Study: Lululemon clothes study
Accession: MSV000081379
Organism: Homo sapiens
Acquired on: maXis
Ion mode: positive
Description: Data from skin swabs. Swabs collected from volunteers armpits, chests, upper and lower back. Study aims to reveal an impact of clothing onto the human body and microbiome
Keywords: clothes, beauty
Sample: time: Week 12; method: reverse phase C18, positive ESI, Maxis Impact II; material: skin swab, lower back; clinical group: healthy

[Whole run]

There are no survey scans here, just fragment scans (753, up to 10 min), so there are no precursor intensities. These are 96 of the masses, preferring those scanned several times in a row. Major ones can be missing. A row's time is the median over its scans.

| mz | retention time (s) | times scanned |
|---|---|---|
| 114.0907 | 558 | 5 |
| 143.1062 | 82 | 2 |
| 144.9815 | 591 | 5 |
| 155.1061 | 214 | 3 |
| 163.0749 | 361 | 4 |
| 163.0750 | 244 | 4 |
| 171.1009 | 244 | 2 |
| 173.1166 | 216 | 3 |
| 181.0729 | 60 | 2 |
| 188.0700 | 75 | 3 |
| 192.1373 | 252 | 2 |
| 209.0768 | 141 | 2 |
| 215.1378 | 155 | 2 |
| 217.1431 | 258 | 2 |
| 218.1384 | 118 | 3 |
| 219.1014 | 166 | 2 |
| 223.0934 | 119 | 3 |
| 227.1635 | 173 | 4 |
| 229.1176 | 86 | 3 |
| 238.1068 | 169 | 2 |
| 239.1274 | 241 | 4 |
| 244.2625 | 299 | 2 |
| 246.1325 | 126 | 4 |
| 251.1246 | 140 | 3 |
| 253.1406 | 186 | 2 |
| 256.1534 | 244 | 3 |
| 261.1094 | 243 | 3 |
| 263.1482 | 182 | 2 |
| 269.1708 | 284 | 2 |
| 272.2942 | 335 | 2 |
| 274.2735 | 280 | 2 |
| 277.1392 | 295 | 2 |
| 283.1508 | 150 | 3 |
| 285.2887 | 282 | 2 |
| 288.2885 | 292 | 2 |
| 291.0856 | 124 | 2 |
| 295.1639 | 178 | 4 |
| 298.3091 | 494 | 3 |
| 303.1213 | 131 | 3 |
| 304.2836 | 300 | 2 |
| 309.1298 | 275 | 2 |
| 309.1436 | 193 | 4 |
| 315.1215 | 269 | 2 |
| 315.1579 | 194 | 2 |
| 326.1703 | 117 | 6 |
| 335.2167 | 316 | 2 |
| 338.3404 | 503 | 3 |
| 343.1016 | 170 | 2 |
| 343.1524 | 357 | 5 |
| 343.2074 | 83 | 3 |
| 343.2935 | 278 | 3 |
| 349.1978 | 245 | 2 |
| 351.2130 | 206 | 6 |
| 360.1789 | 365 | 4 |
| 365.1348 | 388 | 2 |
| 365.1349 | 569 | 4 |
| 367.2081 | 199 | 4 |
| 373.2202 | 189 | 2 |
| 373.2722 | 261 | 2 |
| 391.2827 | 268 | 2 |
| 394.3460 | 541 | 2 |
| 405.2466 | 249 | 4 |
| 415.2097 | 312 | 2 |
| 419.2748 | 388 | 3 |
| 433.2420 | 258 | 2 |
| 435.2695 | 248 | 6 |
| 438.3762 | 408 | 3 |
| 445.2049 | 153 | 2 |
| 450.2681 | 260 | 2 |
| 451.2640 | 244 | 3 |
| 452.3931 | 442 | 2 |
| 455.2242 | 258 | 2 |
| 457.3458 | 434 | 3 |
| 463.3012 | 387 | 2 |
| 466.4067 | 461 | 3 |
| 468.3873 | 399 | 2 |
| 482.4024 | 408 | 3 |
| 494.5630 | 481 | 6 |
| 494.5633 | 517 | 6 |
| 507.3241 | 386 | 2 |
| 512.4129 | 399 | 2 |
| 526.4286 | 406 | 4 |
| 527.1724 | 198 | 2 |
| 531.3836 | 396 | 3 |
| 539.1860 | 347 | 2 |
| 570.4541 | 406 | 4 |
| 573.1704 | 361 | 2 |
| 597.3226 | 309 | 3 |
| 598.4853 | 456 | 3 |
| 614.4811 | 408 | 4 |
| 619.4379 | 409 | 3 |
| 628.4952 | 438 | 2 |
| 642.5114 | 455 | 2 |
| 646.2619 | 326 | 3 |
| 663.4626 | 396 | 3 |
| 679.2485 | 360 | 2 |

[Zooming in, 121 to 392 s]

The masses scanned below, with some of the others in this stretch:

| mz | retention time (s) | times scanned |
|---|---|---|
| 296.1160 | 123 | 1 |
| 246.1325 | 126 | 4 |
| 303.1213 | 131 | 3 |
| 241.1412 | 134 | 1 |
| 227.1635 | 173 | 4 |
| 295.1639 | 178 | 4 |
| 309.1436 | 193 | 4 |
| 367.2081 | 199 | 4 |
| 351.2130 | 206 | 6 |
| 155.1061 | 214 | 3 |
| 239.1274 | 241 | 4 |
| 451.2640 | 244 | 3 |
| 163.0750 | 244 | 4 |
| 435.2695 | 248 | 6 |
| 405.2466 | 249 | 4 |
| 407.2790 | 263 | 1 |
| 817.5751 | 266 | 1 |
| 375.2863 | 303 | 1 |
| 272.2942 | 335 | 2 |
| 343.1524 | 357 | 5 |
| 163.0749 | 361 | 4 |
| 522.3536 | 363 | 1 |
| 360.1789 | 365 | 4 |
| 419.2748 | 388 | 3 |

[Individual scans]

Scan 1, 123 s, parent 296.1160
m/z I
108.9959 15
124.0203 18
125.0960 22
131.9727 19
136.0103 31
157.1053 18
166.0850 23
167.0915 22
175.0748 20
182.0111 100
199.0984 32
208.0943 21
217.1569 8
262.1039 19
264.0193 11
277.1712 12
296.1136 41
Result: Likely formula C11H21NO6S ([M+H]+, ion C11H22NO6S+). Likely class: Carboxylic acids and derivatives. A better scan would help confirm this.
Annotated peaks:
108.9959 = C2H5O3S+
124.0203 = C6H6NS+
125.0960 = C8H13O+
157.1053 = C9H17S+
166.0850 = C9H12NO2+
167.0915 = C6H15O5+
182.0111 = C4H8NO5S+
199.0984 = C10H15O4+
296.1136 = precursor
Structure candidates for C11H21NO6S [M+H]+, most likely first:
CCCCCC(=O)CC(NCCS(=O)(=O)O)C(=O)O (in silico) (15%)
other (85%)

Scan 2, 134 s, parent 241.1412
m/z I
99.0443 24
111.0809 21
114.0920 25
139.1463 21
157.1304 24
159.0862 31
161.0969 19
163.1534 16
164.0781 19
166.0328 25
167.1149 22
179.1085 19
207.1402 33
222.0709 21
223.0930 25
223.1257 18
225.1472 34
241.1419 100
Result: Tentative composition C13H21O4+. A better scan would help confirm this. Some main peaks are unassigned, so the spectrum may be mixed.

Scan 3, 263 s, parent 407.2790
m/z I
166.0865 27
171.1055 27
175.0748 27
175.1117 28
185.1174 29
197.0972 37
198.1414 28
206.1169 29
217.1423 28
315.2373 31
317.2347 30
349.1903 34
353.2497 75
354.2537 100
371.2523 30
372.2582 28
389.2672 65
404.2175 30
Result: Tentative composition C24H39O5+.
Annotated peaks:
175.0748 = C11H11O2+
175.1117 = C12H15O+
185.1174 = C10H17O3+
197.0972 = C14H13O+
217.1423 = C11H21O4+
317.2347 = C17H33O5+
353.2497 = C24H33O2+
389.2672 = C24H37O4+

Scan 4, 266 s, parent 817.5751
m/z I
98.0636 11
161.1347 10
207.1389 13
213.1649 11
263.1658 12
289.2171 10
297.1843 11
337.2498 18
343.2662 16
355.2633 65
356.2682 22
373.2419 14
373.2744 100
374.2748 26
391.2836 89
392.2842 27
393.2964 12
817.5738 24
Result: Tentative composition C48H81O10+. A better scan would help confirm this.
Annotated peaks:
207.1389 = C13H19O2+
213.1649 = C16H21+
263.1658 = C16H23O3+
289.2171 = C19H29O2+
297.1843 = C20H25O2+
337.2498 = C24H33O+
343.2662 = C23H35O2+
355.2633 = C24H35O2+
373.2419 = C23H33O4+
373.2744 = C24H37O3+
391.2836 = C24H39O4+
393.2964 = C24H41O4+
817.5738 = precursor

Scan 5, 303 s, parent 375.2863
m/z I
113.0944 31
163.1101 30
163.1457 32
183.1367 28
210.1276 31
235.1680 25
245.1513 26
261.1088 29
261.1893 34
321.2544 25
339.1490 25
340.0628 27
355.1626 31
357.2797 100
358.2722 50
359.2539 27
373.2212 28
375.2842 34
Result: Tentative composition C24H39O3+. A better scan would help confirm this. Some main peaks are unassigned, so the spectrum may be mixed.

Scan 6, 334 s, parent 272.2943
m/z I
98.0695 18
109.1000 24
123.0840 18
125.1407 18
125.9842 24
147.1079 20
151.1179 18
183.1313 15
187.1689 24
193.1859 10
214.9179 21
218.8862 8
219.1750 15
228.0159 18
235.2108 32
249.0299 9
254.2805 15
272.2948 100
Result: Tentative composition C17H38NO+. A better scan would help confirm this. Some main peaks are unassigned, so the spectrum may be mixed.

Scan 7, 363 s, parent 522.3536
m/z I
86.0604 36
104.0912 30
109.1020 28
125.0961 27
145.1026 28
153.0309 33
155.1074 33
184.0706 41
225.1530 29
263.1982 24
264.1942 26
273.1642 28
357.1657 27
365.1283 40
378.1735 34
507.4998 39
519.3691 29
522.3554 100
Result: Composition C26H53NO7P+; not identified further. A better scan would help confirm this.

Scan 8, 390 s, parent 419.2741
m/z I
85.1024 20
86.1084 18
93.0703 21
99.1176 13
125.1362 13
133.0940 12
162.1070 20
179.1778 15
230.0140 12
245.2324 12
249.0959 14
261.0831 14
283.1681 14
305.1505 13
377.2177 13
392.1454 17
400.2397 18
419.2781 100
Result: Low-mass fragments fit 99.1176 C7H15+, 85.1024 C6H13+. No confident formula. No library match.

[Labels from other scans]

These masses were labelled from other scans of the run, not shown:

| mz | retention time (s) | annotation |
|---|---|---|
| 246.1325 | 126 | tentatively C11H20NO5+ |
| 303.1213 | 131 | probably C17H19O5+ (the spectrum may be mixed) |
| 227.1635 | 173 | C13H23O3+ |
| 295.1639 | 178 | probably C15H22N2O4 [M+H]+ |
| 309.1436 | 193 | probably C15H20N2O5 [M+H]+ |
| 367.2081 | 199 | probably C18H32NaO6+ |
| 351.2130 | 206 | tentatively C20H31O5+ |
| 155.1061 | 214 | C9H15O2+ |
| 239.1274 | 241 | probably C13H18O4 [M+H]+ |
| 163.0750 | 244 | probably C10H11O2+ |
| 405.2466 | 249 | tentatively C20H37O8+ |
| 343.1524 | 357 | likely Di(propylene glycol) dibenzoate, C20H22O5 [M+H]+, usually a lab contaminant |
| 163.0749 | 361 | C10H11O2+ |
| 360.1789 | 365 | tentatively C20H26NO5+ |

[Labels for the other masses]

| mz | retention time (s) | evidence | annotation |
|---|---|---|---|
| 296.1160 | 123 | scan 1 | probably C11H21NO6S [M+H]+ |
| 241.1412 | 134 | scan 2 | tentatively C13H21O4+ (the spectrum may be mixed) |
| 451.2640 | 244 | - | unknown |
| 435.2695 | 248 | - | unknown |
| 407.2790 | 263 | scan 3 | tentatively C24H39O5+ |
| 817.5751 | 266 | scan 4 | tentatively C48H81O10+ |
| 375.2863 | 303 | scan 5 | tentatively C24H39O3+ (the spectrum may be mixed) |
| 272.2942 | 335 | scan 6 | tentatively C17H38NO+ (the spectrum may be mixed) |
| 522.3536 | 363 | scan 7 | probably C26H53NO7P+ |
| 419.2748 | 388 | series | likely a PEG-type polymer or detergent, in a series 44.026 Da apart in neutral mass |